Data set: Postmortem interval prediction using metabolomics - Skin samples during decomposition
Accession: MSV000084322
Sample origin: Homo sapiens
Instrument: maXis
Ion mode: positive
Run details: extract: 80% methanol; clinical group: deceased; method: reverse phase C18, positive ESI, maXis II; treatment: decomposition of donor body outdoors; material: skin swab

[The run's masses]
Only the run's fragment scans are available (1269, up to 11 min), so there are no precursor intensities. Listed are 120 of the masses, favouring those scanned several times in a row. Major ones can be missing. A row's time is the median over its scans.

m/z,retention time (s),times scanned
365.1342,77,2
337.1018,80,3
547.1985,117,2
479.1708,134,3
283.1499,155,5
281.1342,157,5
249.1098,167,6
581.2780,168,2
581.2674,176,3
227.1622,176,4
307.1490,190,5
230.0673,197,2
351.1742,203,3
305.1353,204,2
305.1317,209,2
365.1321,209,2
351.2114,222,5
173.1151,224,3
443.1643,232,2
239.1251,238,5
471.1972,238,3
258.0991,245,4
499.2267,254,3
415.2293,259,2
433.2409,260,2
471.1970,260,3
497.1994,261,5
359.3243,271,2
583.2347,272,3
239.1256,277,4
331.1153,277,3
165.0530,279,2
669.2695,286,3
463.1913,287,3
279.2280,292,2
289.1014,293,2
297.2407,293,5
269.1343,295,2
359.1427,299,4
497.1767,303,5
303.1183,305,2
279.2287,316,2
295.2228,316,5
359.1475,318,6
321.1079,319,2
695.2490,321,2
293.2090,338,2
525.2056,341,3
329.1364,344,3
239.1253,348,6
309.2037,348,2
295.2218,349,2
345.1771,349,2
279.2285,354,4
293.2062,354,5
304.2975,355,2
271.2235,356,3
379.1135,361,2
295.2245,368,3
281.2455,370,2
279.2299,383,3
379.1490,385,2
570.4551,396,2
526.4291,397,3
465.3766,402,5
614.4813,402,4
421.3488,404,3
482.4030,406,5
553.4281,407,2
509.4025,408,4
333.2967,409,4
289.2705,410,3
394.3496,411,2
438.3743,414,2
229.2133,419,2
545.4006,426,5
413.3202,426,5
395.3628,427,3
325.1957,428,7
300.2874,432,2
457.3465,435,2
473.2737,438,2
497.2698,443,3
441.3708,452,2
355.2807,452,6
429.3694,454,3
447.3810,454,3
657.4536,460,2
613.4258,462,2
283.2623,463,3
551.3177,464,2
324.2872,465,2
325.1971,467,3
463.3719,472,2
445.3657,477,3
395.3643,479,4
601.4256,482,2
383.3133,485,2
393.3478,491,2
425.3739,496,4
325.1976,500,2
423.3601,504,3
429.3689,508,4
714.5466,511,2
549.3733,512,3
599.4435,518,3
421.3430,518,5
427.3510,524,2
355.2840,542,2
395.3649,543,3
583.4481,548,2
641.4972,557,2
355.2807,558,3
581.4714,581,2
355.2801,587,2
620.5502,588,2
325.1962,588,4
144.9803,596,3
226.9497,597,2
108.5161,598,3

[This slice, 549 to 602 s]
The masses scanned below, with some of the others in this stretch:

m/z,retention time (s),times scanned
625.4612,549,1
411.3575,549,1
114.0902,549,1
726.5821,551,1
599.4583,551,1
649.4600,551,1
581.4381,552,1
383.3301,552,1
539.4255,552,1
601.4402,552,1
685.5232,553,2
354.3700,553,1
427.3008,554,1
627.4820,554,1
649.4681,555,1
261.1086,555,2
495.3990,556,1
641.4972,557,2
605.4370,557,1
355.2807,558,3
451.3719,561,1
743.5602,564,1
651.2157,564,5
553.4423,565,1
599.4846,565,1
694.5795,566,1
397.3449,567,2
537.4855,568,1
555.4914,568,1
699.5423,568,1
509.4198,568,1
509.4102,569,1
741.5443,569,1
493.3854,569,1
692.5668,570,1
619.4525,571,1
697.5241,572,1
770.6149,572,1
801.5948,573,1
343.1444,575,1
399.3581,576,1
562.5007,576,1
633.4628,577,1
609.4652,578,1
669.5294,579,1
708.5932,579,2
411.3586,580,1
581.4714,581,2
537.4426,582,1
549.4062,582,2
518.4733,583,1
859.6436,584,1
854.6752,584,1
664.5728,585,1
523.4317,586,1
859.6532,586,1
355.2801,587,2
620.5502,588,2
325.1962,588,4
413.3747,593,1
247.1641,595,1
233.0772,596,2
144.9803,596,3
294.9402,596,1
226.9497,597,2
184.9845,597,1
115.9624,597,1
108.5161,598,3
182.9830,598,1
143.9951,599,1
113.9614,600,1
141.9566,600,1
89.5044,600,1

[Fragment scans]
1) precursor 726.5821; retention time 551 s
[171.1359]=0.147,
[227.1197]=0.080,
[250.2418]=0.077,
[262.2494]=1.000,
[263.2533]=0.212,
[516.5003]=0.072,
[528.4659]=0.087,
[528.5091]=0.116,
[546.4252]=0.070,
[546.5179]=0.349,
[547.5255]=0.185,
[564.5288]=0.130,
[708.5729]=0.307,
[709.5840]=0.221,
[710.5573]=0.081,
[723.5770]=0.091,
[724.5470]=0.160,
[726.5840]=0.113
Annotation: Tentative composition C42H80NO8+.

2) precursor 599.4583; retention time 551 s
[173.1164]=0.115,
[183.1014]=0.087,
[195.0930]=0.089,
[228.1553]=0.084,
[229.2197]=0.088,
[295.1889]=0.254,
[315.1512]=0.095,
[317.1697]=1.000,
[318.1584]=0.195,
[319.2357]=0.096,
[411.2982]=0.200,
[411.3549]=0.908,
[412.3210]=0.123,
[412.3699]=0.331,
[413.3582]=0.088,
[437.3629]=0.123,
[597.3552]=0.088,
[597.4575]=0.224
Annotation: Tentative composition C38H63O5+. This scan alone may not settle the call. Much of the strong signal is not assigned to this ion.

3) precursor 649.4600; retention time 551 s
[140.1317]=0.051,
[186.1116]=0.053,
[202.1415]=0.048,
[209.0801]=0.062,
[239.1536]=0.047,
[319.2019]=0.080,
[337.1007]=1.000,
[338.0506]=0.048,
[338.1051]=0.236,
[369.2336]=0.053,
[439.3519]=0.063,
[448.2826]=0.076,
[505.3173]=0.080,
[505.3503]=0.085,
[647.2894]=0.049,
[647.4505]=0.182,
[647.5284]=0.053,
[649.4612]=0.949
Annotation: Tentative composition C36H66NaO8+. Another ion of the same compound would help confirm this.

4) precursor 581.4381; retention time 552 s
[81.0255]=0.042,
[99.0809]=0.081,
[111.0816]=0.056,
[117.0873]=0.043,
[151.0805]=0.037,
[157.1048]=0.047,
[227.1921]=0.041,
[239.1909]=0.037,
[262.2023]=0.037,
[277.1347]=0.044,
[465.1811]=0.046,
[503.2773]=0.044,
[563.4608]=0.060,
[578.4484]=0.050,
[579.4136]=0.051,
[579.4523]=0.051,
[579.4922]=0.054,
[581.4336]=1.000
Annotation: Tentative composition C32H62NaO7+. Another ion of the same compound would help confirm this.

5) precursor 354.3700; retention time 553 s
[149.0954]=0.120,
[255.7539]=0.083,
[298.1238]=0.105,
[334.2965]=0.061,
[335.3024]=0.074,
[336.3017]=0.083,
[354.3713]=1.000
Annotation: Tentative composition C23H48NO+. This scan alone may not settle the call.

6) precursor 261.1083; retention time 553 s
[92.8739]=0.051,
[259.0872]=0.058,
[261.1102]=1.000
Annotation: The ion is C13H18NaO4+. Another ion of the same compound would help confirm this.

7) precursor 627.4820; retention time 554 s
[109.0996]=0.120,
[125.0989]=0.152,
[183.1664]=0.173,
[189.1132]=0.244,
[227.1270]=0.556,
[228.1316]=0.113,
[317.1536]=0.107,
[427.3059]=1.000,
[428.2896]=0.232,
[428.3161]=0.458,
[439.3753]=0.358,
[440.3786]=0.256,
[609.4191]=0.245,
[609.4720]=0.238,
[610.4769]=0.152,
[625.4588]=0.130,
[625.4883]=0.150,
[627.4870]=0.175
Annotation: Tentative composition C36H67O8+.
Peak assignments:
- 109.0996 = C8H13+
- 189.1132 = C9H17O4+
- 227.1270 = C12H19O4+
- 427.3059 = C24H43O6+
- 439.3753 = C27H51O4+ (C9H16O4 lost)
- 609.4720 = C36H65O7+ (H2O lost)
- 627.4870 = C36H67O8+ (precursor)

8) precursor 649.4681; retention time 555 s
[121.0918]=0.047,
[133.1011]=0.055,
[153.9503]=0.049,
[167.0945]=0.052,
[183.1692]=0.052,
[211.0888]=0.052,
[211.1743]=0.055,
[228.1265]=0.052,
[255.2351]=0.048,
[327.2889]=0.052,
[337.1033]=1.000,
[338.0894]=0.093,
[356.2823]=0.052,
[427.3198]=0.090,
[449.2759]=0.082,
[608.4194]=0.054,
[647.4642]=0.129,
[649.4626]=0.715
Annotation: Tentative composition C36H66NaO8+. Another ion of the same compound would help confirm this.

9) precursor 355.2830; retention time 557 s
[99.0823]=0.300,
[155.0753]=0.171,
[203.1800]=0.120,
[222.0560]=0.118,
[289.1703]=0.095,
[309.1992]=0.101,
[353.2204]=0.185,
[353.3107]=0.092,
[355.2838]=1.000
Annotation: Tentative composition C21H39O4+. This scan alone may not settle the call.

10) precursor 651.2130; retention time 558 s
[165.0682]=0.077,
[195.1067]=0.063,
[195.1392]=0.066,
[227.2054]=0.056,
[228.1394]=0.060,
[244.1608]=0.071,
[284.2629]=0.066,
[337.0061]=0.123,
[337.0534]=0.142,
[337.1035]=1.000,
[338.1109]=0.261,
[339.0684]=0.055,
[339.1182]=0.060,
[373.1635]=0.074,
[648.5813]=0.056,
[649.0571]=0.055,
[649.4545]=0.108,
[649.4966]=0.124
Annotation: Tentative composition C36H36NaO10+. This scan alone may not settle the call.
Peak assignments:
- 195.1392 = C12H19O2+

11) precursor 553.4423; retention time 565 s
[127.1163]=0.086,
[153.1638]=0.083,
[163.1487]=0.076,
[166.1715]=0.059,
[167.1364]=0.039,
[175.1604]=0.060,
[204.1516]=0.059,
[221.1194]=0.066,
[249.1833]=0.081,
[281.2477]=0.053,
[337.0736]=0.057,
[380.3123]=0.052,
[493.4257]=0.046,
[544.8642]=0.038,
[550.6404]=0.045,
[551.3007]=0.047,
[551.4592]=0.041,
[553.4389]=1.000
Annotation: Losses from the precursor: C2H4O2 to 493.4257. Fragments with one fitting formula: 163.1487 C12H19+, 153.1638 C11H21+.

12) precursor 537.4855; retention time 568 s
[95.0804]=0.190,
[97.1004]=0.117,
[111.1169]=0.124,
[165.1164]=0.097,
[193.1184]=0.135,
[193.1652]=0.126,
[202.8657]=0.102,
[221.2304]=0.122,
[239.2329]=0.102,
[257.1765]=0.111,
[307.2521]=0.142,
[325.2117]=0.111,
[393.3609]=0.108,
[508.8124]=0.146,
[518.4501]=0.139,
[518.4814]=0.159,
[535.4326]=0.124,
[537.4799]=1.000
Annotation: Fragments with one fitting formula: 111.1169 C8H15+, 97.1004 C7H13+.

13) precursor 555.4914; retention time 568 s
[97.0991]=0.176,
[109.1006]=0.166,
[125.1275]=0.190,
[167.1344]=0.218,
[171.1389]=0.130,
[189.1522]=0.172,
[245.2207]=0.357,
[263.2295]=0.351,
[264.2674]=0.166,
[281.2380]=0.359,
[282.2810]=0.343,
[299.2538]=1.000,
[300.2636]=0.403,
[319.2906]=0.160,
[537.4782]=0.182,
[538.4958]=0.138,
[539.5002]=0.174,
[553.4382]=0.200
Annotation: Tentative composition C34H67O5+. This scan alone may not settle the call. Much of the strong signal is not assigned to this ion.

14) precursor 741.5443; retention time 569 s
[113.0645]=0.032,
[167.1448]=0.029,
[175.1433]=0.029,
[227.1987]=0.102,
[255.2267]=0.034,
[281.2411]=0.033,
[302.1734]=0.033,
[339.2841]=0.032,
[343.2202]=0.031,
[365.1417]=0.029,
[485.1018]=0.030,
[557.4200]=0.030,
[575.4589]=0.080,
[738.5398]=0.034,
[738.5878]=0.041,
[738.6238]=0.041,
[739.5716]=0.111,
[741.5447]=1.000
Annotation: Tentative composition C40H78NaO10+. Another ion of the same compound would help confirm this.

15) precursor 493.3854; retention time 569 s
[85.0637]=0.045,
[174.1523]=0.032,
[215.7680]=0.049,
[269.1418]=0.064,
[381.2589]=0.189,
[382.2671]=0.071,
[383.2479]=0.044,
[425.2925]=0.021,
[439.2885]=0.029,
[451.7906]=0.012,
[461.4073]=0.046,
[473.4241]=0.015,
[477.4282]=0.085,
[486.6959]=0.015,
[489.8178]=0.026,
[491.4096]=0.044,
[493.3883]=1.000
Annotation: Tentative composition C28H54NaO5+. This scan alone may not settle the call.

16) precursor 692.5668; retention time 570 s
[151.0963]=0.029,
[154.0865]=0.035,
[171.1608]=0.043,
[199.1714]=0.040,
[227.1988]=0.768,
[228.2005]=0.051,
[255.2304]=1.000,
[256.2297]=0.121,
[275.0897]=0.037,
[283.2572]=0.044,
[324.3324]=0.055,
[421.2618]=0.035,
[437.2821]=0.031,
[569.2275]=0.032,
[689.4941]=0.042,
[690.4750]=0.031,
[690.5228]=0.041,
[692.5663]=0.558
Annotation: Likely formula C38H74O9 ([M+NH4]+, ion C38H78NO9+).
Peak assignments:
- 227.1988 = C14H27O2+
- 255.2304 = C16H31O2+
- 256.2297 = C15H30NO2+
- 692.5663 = C38H78NO9+ (precursor)
Ranked candidates for C38H74O9 [M+NH4]+:
- 22% CCCCCCCCCCCCCC(=O)OCCOCCOCCOCCOCCOCCOC(=O)CCCCCCCCCCC (in silico)
- 78% other

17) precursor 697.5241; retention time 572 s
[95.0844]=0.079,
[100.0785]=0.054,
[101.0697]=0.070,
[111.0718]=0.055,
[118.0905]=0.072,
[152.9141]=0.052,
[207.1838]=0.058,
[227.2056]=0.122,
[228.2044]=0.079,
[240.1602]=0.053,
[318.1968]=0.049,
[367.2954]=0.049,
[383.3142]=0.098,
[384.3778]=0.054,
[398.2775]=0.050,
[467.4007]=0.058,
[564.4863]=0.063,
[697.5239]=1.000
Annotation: Appears at about the same time as scan 16, and together they fit one molecule, C38H74O9, as [M+NH4]+ there and [M+Na]+ here. That would make the ion C38H74NaO9+.

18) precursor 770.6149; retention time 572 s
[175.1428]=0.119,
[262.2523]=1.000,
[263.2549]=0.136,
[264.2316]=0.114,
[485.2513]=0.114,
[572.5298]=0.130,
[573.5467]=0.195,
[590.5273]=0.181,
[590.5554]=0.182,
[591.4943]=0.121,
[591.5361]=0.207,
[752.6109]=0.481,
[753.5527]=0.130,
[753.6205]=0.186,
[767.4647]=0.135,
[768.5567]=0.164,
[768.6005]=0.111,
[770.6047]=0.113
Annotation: Tentative composition C44H84NO9+. Likely class: Sphingolipids.
Peak assignments:
- 262.2523 = C18H32N+
- 264.2316 = C17H30NO+
- 572.5298 = C34H70NO5+ (C10H14O4 lost)
- 573.5467 = C35H73O5+ (C9H11NO4 lost)
- 590.5273 = C41H68NO+
- 590.5554 = C38H72NO3+ (C6H12O6 lost)
- 591.4943 = C37H67O5+ (C7H17NO4 lost)
- 591.5361 = C38H71O4+ (C6H13NO5 lost)
- 752.6109 = C44H82NO8+ (H2O lost)

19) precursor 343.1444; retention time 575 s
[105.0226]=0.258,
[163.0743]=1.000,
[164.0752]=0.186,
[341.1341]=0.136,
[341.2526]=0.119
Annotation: Formula candidates: C19H23N2O2S+ 0.15.

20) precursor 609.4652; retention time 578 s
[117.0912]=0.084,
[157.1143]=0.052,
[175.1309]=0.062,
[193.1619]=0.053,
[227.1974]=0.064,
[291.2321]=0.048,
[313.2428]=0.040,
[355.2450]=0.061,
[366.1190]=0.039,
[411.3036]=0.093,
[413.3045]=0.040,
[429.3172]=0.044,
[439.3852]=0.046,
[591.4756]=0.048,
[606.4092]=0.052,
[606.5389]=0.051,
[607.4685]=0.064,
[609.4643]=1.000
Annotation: Tentative composition C34H66NaO7+. Another ion of the same compound would help confirm this.

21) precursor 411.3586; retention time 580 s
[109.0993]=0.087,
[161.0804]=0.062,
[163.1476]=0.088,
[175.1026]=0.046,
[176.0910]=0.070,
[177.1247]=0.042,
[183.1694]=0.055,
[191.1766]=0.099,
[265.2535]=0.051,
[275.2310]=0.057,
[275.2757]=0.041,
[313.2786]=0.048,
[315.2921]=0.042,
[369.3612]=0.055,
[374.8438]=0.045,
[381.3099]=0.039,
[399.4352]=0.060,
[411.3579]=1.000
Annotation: Tentative composition C29H47O+. This scan alone may not settle the call.

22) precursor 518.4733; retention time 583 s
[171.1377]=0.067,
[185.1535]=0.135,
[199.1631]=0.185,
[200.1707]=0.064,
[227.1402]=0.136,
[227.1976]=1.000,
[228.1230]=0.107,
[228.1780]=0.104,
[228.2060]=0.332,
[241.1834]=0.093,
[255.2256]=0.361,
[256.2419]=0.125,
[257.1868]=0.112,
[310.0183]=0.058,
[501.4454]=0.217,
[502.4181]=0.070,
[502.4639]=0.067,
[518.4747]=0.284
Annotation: The ion is C30H64NO5+. This scan alone may not settle the call. Much of the strong signal is not assigned to this ion.

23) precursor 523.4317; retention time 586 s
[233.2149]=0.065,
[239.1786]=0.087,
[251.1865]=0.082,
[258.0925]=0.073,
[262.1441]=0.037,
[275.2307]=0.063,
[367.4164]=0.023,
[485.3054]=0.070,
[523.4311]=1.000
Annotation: The ion is C30H60NaO5+. Another ion of the same compound would help confirm this.

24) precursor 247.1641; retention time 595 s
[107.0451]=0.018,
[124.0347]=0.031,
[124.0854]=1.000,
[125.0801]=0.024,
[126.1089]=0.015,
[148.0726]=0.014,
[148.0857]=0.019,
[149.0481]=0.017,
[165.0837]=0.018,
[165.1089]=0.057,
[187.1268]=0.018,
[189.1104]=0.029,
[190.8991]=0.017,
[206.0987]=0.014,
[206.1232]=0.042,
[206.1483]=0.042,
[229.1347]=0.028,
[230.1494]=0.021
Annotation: Tentative composition C12H19N6+. This scan alone may not settle the call.
Peak assignments:
- 124.0854 = C6H10N3+ (C6H9N3 lost)

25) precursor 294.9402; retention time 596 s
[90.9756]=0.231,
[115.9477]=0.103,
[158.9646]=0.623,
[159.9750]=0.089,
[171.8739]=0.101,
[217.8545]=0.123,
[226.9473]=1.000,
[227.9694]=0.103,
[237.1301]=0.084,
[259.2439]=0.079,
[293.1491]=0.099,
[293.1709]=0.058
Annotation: Reads as salt cluster ion.

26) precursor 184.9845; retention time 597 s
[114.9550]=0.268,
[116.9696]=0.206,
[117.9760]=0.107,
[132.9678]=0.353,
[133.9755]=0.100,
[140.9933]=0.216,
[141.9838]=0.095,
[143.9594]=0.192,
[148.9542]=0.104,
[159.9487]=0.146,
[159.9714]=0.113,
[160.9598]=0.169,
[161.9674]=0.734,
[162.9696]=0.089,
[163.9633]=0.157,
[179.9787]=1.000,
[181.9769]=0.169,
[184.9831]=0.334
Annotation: Reads as inorganic or metal-containing ion.

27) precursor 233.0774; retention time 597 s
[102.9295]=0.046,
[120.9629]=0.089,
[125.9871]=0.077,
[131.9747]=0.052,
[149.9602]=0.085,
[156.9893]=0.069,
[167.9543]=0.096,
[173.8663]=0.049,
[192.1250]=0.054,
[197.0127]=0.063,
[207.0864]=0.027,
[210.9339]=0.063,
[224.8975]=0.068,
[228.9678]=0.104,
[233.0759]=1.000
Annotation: Tentative composition C11H14NaO4+. Another ion of the same compound would help confirm this.

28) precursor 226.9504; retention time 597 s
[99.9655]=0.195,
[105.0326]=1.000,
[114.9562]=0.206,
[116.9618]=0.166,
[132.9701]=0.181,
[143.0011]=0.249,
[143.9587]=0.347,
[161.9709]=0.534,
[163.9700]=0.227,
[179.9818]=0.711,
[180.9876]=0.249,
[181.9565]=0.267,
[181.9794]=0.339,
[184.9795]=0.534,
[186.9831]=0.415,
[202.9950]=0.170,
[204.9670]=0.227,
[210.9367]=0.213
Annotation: Reads as salt cluster ion. This scan alone may not settle the call.

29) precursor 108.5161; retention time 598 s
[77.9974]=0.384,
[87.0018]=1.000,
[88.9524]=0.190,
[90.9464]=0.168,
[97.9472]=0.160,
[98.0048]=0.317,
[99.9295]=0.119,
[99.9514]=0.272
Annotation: Reads as inorganic or metal-containing ion. This scan alone may not settle the call.

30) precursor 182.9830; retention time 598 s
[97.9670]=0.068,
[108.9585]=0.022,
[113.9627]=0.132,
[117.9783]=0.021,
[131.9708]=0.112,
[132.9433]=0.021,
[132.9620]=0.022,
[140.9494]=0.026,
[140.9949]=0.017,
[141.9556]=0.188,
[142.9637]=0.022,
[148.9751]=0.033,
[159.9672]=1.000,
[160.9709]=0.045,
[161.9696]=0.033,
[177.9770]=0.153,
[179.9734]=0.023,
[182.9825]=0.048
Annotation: Reads as inorganic or metal-containing ion.

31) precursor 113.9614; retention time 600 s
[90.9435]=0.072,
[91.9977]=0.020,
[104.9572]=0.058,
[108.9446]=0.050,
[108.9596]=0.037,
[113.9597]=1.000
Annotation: Reads as inorganic or metal-containing ion. This scan alone may not settle the call.

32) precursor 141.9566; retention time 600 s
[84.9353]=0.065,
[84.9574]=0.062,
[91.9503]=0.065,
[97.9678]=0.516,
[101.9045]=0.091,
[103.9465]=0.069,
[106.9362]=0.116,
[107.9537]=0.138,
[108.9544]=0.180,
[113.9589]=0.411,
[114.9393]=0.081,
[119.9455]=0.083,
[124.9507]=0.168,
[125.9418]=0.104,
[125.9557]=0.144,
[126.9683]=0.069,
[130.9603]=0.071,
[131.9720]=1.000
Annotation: Reads as inorganic or metal-containing ion. This scan alone may not settle the call.

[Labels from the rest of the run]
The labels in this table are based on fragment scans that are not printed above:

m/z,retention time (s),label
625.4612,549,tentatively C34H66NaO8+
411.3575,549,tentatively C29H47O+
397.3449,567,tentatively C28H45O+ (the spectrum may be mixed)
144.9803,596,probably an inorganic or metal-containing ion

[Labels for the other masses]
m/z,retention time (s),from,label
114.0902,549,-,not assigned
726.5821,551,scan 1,tentatively C42H80NO8+
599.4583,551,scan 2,tentatively C38H63O5+ (the spectrum may be mixed)
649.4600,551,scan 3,tentatively C36H66NaO8+
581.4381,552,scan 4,tentatively C32H62NaO7+
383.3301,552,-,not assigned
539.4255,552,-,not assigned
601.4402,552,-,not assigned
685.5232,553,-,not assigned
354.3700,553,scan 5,tentatively C23H48NO+
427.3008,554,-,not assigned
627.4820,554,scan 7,tentatively C36H67O8+
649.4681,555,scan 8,tentatively C36H66NaO8+
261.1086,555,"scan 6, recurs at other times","probably C13H18NaO4+ (perhaps background, or a peak's tail)"
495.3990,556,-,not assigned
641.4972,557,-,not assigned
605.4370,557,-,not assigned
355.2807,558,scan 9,tentatively C21H39O4+
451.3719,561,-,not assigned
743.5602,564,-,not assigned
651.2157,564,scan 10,tentatively C36H36NaO10+
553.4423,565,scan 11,not assigned
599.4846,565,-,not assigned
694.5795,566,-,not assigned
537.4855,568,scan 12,not assigned
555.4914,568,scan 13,tentatively C34H67O5+ (the spectrum may be mixed)
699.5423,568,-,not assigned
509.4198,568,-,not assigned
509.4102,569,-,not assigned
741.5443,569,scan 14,tentatively C40H78NaO10+
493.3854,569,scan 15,tentatively C28H54NaO5+
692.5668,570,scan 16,probably C38H74O9 [M+NH4]+
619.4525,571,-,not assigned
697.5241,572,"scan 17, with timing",probably [M+Na]+ of the molecule that gives 692.5668 (C38H74O9)
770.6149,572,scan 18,tentatively C44H84NO9+
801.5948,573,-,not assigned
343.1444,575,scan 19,not assigned
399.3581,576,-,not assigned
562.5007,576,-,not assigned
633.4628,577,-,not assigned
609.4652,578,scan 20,tentatively C34H66NaO7+
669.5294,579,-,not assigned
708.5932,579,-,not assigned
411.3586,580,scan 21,tentatively C29H47O+
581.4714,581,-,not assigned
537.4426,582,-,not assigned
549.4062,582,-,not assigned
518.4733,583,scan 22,probably C30H64NO5+ (the spectrum may be mixed)
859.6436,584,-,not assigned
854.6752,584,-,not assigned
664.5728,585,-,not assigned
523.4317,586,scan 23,probably C30H60NaO5+
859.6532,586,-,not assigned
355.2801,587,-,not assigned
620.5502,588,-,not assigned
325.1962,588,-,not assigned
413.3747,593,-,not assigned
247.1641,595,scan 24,tentatively C12H19N6+
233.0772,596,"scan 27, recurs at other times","tentatively C11H14NaO4+ (perhaps background, or a peak's tail)"
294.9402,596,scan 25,probably a salt cluster ion
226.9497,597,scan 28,probably a salt cluster ion
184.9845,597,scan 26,probably an inorganic or metal-containing ion
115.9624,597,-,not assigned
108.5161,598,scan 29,probably an inorganic or metal-containing ion
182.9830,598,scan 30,probably an inorganic or metal-containing ion
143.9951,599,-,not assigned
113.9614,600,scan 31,probably an inorganic or metal-containing ion
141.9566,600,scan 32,probably an inorganic or metal-containing ion
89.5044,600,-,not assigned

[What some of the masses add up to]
- At 570 s, 2 masses probably come from one molecule, C38H74O9: 692.5668 [M+NH4]+ and 697.5241 [M+Na]+.